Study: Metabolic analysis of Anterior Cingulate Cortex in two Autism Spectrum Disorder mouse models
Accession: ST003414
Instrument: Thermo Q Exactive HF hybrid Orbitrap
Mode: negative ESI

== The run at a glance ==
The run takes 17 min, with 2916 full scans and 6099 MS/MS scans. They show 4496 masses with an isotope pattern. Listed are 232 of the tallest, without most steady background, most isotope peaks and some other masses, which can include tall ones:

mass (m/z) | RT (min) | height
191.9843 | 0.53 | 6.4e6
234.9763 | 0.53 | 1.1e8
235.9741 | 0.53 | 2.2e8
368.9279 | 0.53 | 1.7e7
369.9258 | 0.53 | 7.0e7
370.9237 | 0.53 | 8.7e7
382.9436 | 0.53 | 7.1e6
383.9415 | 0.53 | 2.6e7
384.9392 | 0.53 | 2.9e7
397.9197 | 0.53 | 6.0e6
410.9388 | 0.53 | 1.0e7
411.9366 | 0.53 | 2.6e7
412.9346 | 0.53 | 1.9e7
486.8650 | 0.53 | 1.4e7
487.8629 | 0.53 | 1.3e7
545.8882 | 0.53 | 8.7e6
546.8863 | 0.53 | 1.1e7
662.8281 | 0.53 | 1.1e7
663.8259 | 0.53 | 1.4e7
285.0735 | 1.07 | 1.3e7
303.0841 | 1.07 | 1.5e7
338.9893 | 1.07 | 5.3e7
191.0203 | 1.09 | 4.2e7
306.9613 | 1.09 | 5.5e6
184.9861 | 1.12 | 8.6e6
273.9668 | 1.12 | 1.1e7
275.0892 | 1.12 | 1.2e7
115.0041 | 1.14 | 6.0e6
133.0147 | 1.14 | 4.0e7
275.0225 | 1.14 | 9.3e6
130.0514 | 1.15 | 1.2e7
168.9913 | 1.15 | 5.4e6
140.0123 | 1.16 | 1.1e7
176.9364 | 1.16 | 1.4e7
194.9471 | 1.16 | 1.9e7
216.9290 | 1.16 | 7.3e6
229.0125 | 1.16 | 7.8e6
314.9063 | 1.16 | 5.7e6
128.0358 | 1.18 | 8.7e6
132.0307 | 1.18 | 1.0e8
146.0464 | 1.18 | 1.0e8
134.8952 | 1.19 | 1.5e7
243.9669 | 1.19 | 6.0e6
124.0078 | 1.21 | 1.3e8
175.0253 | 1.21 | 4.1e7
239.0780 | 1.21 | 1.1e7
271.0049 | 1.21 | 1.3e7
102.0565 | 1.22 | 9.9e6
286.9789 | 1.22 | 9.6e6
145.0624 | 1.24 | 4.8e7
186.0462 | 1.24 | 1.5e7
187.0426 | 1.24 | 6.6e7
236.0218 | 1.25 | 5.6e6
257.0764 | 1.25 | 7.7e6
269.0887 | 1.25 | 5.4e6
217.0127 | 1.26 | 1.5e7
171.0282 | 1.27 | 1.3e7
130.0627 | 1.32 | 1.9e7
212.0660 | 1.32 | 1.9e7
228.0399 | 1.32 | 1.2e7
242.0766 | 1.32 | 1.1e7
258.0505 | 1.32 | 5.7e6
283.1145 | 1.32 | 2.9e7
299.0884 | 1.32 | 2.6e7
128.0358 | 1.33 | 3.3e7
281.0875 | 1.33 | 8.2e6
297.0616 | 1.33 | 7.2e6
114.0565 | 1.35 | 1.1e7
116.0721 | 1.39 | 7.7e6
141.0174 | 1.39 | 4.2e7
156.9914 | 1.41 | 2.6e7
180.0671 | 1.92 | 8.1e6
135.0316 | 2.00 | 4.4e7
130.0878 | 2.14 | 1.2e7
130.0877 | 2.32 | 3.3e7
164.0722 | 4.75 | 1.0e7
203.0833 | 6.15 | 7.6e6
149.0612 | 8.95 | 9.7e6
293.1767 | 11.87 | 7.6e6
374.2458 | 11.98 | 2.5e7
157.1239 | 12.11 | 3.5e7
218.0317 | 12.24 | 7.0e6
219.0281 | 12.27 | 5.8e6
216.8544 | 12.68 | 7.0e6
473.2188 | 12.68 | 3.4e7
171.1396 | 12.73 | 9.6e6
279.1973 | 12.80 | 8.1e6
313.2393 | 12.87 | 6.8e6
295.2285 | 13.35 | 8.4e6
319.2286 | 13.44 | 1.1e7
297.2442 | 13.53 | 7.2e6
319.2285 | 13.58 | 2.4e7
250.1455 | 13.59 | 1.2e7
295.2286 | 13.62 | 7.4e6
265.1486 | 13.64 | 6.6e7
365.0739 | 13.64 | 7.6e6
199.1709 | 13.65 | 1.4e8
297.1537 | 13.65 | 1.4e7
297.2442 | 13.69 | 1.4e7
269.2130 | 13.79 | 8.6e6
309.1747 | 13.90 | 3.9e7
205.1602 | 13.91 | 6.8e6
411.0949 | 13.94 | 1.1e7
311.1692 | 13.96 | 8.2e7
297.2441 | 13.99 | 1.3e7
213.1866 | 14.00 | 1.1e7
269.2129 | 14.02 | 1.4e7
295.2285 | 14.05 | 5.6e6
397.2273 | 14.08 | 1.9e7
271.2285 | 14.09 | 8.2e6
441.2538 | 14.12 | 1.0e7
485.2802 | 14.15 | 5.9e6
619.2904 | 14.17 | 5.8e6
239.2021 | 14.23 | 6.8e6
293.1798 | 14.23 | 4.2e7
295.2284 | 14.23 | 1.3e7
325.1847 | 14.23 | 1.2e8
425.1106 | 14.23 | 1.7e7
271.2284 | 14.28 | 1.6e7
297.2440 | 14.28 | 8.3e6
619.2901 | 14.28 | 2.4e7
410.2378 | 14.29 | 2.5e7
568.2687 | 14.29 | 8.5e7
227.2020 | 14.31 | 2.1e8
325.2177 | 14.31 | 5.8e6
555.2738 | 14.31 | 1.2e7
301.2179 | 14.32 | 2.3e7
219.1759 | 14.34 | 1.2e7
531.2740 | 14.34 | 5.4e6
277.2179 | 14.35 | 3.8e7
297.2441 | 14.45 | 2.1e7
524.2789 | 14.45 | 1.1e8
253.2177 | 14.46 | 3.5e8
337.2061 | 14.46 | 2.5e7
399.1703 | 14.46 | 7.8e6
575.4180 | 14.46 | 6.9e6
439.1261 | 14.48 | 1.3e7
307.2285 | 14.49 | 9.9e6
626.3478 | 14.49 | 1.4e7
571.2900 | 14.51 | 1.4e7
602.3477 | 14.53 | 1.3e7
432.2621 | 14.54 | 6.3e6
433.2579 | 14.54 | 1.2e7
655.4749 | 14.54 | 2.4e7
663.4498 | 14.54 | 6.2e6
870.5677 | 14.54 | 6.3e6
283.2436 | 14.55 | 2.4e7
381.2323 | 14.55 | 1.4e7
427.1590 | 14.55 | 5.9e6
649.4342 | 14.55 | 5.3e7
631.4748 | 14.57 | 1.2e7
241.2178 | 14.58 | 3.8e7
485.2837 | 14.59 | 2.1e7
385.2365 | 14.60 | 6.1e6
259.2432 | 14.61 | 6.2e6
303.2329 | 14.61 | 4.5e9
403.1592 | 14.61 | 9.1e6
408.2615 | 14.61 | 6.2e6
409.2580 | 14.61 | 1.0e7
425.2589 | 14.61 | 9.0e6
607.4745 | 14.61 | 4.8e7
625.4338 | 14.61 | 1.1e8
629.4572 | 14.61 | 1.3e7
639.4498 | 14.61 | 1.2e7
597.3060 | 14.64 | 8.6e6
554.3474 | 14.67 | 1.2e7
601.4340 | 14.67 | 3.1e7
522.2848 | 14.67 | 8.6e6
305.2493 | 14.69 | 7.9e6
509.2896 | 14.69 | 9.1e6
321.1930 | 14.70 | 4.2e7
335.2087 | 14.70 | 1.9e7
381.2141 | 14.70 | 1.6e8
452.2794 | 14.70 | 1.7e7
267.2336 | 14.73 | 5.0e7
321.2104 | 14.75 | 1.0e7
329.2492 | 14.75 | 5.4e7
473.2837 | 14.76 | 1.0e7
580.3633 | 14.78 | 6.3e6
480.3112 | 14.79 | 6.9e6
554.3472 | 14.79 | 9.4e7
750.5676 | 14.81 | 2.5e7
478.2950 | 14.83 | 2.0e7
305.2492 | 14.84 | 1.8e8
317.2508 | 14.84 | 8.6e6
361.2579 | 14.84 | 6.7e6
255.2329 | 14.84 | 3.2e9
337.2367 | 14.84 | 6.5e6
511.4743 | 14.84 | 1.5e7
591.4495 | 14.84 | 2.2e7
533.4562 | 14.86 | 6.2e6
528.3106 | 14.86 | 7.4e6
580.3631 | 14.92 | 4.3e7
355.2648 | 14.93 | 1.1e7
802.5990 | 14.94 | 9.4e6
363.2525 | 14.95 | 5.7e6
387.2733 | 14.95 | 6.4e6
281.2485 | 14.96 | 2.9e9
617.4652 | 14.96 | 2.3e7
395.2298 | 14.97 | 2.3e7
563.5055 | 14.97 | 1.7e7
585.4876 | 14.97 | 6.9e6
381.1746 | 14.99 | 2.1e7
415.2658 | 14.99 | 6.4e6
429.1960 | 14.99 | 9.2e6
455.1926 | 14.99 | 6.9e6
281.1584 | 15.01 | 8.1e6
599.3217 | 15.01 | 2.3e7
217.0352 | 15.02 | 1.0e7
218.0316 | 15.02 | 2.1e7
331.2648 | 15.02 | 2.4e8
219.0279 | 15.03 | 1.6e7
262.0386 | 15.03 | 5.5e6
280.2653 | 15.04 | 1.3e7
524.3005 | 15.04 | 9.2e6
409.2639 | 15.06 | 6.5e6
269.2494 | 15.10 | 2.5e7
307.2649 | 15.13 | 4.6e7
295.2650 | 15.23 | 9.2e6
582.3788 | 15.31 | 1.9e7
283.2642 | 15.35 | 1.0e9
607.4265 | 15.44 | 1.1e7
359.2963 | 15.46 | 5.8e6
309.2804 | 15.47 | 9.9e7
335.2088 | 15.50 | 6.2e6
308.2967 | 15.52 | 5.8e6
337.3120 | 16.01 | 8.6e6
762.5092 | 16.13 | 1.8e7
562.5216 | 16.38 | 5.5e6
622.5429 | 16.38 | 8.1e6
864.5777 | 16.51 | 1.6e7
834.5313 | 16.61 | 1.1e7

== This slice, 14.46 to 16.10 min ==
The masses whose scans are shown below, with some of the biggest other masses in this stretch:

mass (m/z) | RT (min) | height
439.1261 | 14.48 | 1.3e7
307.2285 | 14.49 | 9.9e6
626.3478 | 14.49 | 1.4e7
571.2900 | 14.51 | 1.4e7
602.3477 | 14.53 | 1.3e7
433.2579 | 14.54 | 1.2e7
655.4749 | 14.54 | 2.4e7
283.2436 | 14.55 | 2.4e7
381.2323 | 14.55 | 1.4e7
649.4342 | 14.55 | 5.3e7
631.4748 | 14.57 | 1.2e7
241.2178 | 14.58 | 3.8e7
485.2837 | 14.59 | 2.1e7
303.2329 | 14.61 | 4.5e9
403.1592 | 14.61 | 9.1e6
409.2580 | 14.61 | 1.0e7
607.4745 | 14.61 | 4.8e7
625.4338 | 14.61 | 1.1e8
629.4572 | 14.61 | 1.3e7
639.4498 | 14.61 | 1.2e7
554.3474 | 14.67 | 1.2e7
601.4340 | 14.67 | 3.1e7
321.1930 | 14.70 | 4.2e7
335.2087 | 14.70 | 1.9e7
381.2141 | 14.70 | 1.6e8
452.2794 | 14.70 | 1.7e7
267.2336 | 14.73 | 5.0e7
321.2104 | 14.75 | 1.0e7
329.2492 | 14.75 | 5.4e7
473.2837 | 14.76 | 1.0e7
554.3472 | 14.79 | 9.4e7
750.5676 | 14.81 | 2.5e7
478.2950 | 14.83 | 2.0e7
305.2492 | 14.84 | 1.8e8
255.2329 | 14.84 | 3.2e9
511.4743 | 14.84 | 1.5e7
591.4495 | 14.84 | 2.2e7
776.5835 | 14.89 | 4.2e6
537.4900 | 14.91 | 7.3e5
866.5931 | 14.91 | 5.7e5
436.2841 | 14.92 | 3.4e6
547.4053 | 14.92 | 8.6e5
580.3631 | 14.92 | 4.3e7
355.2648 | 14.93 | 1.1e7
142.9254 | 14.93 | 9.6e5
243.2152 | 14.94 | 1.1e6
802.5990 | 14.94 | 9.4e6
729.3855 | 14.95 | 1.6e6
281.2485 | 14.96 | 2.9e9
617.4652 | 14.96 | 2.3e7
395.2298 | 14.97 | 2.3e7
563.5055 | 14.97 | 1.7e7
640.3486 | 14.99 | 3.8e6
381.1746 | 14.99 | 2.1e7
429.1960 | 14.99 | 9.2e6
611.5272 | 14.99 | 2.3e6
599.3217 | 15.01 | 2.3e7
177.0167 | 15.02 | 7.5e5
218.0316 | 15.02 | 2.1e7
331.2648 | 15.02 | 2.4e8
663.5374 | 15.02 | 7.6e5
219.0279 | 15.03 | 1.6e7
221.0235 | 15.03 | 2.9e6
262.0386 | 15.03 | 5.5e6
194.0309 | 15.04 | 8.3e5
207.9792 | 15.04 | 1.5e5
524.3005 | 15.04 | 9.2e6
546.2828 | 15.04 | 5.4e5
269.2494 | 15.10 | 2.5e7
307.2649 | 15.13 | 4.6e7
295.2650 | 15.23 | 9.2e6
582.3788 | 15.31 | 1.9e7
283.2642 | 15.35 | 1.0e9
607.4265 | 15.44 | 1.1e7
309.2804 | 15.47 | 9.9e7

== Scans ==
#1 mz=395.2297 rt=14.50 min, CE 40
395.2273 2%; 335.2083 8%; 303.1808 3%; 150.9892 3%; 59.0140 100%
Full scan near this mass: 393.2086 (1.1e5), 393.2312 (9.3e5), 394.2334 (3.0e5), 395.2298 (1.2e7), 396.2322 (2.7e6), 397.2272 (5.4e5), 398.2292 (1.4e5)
Precursor ion composition C18H35O9-; no structure assigned.
Peak formulas, by exact mass:
59.0140 = C2H3O2-
335.2083 = C16H31O7-
395.2273 = precursor

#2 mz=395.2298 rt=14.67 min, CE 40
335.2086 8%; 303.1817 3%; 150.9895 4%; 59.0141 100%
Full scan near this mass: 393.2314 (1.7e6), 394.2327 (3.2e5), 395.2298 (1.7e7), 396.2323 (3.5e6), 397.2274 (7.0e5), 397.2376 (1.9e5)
Formula only (level 4): ion C18H35O9-; adduct uncertain.
Peak formulas, by exact mass:
59.0141 = C2H3O2-
335.2086 = C16H31O7-

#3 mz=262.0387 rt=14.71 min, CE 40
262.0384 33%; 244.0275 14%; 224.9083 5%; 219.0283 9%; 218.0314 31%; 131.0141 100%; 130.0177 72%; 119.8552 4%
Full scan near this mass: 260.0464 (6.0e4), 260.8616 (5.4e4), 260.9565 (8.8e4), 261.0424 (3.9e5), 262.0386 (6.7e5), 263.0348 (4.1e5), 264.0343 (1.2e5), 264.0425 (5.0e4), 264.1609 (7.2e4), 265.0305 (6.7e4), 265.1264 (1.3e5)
Likely metal adduct ion. Estimated probability 0.60.

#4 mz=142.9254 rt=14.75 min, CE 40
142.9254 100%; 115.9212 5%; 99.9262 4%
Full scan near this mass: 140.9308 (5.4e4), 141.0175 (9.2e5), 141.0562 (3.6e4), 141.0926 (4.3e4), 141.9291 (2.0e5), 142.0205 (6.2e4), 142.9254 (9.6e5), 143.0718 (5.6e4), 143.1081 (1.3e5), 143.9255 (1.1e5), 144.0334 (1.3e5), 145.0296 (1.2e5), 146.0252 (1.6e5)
Ion formula probably C3BrN2-.

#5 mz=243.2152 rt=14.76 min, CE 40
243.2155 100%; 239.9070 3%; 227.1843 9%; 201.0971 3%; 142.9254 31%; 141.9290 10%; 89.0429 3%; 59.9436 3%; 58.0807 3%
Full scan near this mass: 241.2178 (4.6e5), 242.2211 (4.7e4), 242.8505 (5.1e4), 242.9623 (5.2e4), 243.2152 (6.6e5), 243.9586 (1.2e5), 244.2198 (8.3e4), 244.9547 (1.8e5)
Ion formula probably C15H29O2-. What was isolated is the M+2 isotope of that ion.

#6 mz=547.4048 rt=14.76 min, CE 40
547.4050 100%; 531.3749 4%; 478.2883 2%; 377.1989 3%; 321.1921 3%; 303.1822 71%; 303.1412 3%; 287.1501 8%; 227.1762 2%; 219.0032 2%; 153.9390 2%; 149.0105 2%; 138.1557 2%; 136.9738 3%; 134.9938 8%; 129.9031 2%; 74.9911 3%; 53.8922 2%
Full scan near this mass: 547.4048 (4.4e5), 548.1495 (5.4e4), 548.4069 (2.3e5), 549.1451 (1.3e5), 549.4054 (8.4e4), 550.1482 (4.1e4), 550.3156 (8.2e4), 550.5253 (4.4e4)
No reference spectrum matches. Tentative formulas, best first: C30H59O6S-, score 0.35.

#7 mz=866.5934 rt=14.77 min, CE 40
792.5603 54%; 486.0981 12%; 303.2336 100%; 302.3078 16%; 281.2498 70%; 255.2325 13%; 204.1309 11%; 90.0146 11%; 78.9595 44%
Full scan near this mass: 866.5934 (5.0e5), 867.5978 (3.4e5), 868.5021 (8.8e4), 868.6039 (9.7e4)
Fragments are those of a phosphatidylcholine. Mass fits PC 18:1_20:4, C46H82NO8P, as [M+CH3COO]-.
Peak formulas, by exact mass:
78.9595 = O3P-
281.2498 = C18H33O2-
302.3078 = C18H40NO2-
303.2336 = C20H31O2-

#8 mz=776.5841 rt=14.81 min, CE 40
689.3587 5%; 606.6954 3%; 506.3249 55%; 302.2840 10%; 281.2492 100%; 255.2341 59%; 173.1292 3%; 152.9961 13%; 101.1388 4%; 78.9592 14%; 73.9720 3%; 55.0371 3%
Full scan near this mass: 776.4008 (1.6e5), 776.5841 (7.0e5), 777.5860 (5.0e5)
Ion formula probably C42H83NO9P-. Estimated probability 0.81.
Peak formulas, by exact mass:
78.9592 = O3P-
152.9961 = C3H6O5P-
255.2341 = C16H31O2-
281.2492 = C18H33O2-

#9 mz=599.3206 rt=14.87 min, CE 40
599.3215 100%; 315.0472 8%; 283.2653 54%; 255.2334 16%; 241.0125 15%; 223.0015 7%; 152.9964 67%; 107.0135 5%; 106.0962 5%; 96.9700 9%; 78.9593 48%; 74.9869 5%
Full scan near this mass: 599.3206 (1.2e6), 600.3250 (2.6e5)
Lipid: LPI 18:0 (C27H53O12P, [M-H]-).
Peak formulas, by exact mass:
78.9593 = O3P-
96.9700 = H2O4P-
152.9964 = C3H6O5P-
223.0015 = C6H8O7P-
241.0125 = C6H10O8P-
255.2334 = C16H31O2-
283.2653 = C18H35O2-
599.3215 = precursor

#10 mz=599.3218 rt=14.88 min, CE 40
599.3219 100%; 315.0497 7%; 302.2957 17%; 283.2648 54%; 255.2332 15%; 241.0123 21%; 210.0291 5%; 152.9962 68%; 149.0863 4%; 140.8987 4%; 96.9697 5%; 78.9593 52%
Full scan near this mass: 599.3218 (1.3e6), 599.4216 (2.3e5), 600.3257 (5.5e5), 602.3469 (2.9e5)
Lipid: LPI 18:0 (C27H53O12P, [M-H]-).
Peak formulas, by exact mass:
78.9593 = O3P-
96.9697 = H2O4P-
152.9962 = C3H6O5P-
241.0123 = C6H10O8P-
255.2332 = C16H31O2-
283.2648 = C18H35O2-
315.0497 = C9H16O10P-
599.3219 = precursor

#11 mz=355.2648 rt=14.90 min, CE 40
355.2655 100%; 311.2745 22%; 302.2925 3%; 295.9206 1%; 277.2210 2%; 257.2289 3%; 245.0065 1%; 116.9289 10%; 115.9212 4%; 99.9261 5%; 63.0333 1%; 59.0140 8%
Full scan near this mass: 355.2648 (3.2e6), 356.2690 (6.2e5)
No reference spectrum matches. No formula scored well. Neutral losses: CO2 to 311.2745.

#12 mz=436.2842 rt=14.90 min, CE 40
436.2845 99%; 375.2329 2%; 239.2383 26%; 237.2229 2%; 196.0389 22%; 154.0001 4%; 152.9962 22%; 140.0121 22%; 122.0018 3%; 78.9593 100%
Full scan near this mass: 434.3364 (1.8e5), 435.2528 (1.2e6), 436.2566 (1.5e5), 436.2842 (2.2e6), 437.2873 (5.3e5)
The ion is C21H43NO6P-. Estimated probability 1.00.
Peak formulas, by exact mass:
78.9593 = O3P-
140.0121 = C2H7NO4P-
152.9962 = C3H6O5P-
196.0389 = C5H11NO5P-
239.2383 = C16H31O-
436.2845 = precursor

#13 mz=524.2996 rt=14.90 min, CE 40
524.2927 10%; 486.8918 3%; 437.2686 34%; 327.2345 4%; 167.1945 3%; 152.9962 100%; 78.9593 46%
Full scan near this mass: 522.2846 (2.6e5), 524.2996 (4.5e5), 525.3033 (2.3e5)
The ion is C24H47NO9P-. Estimated probability 1.00.
Peak formulas, by exact mass:
78.9593 = O3P-
152.9962 = C3H6O5P-
327.2345 = C22H31O2-
437.2686 = C21H42O7P-

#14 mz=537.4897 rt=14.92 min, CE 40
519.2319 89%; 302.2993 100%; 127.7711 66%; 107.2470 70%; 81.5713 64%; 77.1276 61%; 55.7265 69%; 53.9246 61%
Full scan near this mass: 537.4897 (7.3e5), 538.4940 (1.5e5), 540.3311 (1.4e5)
Ion formula probably C34H65O4-. Much of the strong signal is not assigned to this ion.

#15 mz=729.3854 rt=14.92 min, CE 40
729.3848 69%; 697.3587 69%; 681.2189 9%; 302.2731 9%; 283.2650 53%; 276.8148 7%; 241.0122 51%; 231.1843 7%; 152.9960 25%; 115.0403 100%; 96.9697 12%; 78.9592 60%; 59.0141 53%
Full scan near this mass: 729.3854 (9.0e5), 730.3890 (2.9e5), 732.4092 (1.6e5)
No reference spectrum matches. No formula scored well. Neutral losses: CH4O to 697.3587.

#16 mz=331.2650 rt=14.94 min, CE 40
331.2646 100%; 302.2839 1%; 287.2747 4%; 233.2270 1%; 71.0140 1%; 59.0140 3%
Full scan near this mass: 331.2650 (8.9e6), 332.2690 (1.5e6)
C22H35O2-; most likely C22H36O2 as [M-H]-. No structure assigned. Estimated probability 0.98. Class: Fatty Acyls.
Peak formulas, by exact mass:
59.0140 = C2H3O2-
71.0140 = C3H3O2-
287.2747 = C21H35-
331.2646 = precursor

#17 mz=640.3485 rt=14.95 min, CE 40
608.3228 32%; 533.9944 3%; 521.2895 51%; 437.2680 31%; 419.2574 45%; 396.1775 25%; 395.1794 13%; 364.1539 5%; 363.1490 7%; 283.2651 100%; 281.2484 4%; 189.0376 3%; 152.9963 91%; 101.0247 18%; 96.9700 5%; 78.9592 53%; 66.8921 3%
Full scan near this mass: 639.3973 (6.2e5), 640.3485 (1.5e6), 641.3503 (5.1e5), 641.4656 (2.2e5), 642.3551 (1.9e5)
Ion formula probably C29H55NO12P-. Estimated probability 0.57.
Peak formulas, by exact mass:
78.9592 = O3P-
96.9700 = H2O4P-
101.0247 = C4H5O3-
152.9963 = C3H6O5P-
283.2651 = C18H35O2-
364.1539 = C15H27NO7P-
419.2574 = C21H40O6P-
437.2680 = C21H42O7P-
521.2895 = C25H46O9P-
608.3228 = C28H51NO11P-

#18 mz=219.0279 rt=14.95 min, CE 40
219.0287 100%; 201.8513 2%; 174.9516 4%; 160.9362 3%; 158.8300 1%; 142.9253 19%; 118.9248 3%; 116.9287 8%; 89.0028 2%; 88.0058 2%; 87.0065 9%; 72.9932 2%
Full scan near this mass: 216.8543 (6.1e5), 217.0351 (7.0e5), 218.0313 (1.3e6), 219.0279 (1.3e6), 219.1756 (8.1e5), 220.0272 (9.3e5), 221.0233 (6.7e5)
Likely inorganic or metal-containing ion. Estimated probability 0.80.

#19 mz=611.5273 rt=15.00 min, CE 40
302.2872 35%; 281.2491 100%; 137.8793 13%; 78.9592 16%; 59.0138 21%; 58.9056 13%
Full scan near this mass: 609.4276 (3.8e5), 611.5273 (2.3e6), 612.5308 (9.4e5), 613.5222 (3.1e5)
Ion formula probably C37H71O6-.
Peak formulas, by exact mass:
59.0138 = C2H3O2-
281.2491 = C18H33O2-

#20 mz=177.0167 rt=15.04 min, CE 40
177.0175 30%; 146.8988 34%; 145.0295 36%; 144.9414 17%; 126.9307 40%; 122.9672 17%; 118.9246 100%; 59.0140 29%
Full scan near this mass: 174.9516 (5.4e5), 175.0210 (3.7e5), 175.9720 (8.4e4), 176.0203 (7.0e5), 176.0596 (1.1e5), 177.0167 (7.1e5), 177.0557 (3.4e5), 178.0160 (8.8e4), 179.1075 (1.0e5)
Likely inorganic or metal-containing ion. Estimated probability 0.80.

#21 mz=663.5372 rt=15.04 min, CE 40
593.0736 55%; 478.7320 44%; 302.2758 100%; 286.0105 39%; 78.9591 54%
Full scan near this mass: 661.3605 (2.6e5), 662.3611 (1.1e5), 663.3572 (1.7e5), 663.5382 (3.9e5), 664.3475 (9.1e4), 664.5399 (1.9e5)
Ion formula probably C44H71O4-. This ion alone may not settle the call. Much of the strong signal is not assigned to this ion.

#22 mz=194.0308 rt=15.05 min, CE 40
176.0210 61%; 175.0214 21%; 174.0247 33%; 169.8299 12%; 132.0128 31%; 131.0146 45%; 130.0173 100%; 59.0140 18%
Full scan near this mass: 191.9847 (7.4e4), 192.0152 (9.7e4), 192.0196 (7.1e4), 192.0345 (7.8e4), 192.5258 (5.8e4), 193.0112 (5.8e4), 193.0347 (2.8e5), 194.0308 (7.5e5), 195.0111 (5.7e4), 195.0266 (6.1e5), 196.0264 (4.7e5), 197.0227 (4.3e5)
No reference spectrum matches. No formula scored well. Neutral losses: H2O to 176.0210, HF to 174.0247.

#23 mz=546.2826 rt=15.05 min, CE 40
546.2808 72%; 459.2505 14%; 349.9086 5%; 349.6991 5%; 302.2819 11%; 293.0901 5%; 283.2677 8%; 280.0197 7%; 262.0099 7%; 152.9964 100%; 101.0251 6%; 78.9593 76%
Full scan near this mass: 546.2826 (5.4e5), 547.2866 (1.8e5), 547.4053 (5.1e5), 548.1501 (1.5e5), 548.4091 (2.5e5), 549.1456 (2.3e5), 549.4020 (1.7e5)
Probably LPS 18:0, C24H48NO9P, as [M+Na-2H]-. This ion alone may not settle the call. Estimated probability 0.80.
Peak formulas, by exact mass:
78.9593 = O3P-
101.0251 = C4H5O3-
262.0099 = C6H10NNaO7P-
459.2505 = C21H41NaO7P-
546.2808 = precursor

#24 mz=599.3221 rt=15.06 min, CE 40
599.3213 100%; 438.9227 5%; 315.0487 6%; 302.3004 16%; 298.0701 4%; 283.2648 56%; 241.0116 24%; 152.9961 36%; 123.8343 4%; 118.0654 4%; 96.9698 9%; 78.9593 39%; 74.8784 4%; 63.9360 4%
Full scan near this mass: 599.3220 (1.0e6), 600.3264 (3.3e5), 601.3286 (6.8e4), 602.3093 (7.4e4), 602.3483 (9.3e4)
LPI 18:0, C27H53O12P, [M-H]-; lysophosphatidylinositol by its class-specific fragments.
Peak formulas, by exact mass:
78.9593 = O3P-
96.9698 = H2O4P-
152.9961 = C3H6O5P-
283.2648 = C18H35O2-
315.0487 = C9H16O10P-
599.3213 = precursor

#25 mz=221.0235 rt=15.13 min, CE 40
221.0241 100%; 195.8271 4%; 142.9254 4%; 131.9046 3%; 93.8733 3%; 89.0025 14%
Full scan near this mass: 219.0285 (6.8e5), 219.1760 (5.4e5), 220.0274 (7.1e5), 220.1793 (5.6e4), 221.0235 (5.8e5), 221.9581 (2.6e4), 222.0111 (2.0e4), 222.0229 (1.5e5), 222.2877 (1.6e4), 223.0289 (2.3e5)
Likely inorganic or metal-containing ion. Estimated probability 0.65.

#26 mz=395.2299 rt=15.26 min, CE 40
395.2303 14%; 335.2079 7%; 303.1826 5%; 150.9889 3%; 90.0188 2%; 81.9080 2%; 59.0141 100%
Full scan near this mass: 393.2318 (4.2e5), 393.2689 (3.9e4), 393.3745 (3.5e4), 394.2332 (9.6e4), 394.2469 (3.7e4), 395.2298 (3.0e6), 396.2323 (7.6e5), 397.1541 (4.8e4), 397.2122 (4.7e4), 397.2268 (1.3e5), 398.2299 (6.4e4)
Ion formula probably C18H35O9-. This ion alone may not settle the call. Estimated probability 0.75.
Peak formulas, by exact mass:
59.0141 = C2H3O2-
303.1826 = C15H27O6-
335.2079 = C16H31O7-
395.2303 = precursor

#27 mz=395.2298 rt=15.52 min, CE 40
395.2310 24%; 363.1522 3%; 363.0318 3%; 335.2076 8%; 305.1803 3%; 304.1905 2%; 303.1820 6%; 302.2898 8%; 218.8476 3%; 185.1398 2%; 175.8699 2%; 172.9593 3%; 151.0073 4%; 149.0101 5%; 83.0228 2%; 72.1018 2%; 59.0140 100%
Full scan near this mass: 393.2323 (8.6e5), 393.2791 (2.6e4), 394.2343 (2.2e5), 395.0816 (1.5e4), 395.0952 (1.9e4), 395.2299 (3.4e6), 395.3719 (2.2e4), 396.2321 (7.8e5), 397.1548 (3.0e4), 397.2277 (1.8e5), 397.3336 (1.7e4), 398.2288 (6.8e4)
Ion formula probably C18H35O9-. This ion alone may not settle the call. Estimated probability 0.73.
Peak formulas, by exact mass:
59.0140 = C2H3O2-
149.0101 = C4H5O6-
303.1820 = C15H27O6-
335.2076 = C16H31O7-
395.2310 = precursor

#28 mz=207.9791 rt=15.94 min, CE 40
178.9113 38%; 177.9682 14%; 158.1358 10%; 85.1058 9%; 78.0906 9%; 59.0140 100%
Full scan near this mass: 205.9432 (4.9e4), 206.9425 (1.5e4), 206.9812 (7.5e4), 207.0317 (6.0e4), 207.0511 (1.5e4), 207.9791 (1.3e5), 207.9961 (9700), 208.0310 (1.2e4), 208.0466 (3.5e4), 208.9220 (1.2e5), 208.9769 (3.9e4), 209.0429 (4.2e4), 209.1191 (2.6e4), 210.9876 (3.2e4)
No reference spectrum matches. No formula scored well. Neutral losses: CH2O to 177.9682.

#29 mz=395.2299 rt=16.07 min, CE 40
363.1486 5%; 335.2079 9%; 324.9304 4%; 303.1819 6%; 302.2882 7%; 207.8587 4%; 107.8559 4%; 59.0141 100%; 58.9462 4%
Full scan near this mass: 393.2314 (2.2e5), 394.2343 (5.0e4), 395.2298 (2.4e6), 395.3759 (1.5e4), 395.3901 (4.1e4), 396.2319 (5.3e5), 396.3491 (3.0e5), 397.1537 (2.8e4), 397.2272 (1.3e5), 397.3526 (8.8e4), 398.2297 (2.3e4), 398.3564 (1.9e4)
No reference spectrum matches. Tentative formulas, best first: C18H35O9-, score 0.82. If C18H35O9-: fragment formulas: 335.2079 C16H31O7-, 303.1819 C15H27O6-, 59.0141 C2H3O2-.

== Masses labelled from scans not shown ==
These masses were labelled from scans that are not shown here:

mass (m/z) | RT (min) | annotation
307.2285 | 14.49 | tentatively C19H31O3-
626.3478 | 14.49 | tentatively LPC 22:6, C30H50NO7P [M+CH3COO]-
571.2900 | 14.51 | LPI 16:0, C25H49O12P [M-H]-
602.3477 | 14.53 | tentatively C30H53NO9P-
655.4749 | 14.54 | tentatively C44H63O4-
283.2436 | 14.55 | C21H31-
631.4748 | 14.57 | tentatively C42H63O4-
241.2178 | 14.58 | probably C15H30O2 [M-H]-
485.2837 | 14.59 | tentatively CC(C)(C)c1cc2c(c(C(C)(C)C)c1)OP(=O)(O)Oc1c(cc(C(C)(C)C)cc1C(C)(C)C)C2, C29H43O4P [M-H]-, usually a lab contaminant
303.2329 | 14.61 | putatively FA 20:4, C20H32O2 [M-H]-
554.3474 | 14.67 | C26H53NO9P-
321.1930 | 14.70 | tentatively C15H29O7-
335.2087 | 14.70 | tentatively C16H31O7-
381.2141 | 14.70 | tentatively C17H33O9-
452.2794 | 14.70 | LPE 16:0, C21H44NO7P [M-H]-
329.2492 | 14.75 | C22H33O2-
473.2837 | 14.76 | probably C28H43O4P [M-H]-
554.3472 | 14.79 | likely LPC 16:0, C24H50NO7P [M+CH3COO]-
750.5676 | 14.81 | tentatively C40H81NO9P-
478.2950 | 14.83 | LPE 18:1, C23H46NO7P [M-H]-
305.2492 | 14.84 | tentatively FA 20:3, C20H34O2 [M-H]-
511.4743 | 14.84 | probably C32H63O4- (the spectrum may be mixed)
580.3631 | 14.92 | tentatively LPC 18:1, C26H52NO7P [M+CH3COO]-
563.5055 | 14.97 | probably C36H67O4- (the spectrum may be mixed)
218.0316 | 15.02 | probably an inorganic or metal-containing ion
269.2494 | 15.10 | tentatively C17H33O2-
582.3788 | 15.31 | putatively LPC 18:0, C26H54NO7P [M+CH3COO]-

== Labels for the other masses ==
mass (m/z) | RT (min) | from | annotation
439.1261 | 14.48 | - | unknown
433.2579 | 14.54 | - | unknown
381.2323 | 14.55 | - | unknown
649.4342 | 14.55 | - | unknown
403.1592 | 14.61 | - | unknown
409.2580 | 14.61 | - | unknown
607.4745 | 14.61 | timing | probably [2M-H]- of the molecule that gives 303.2329 (putatively FA 20:4)
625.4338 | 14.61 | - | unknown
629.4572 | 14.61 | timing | probably [2M+Na-2H]- of the molecule that gives 303.2329 (putatively FA 20:4)
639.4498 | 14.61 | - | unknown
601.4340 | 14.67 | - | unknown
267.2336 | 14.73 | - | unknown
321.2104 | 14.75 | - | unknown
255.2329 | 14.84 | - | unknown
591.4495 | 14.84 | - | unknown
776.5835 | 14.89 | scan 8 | tentatively C42H83NO9P-
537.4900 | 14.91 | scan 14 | tentatively C34H65O4- (the spectrum may be mixed)
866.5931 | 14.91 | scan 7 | PC 18:1_20:4, C46H82NO8P [M+CH3COO]-
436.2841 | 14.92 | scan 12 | C21H43NO6P-
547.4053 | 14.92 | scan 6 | unknown
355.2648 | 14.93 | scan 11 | unknown
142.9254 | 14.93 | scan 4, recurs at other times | tentatively C3BrN2- (perhaps background, or a peak's tail)
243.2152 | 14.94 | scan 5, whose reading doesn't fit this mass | unknown
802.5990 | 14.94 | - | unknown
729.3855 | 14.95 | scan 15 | unknown
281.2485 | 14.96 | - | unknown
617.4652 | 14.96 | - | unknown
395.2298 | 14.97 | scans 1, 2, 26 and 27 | C18H35O9-
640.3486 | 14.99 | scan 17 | tentatively C29H55NO12P-
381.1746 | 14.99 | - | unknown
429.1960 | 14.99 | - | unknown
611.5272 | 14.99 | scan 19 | tentatively C37H71O6-
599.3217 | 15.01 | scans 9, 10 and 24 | LPI 18:0, C27H53O12P [M-H]-
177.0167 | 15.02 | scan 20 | probably an inorganic or metal-containing ion
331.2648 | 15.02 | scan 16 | probably C22H36O2 [M-H]-
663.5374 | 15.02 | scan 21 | tentatively C44H71O4- (the spectrum may be mixed)
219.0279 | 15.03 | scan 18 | probably an inorganic or metal-containing ion
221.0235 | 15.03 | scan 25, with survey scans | probably an isotope peak of 219.0279
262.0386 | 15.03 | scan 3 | probably a metal adduct ion
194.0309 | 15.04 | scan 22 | unknown
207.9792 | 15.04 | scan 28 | unknown
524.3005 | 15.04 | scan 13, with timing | probably [M-H]- of the molecule that gives 546.2828 (likely LPS 18:0)
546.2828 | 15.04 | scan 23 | likely LPS 18:0, C24H48NO9P [M+Na-2H]-
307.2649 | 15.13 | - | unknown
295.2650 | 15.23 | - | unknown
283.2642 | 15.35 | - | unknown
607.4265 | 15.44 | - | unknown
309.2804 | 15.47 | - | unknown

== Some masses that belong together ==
- At 14.61 min, 3 masses probably come from one molecule, putatively FA 20:4 (C20H32O2): 303.2329 [M-H]-, 607.4745 [2M-H]- and 629.4572 [2M+Na-2H]-.
- At 15.04 min, 2 masses probably come from one molecule, likely LPS 18:0 (C24H48NO9P): 546.2828 [M+Na-2H]- and 524.3005 [M-H]-.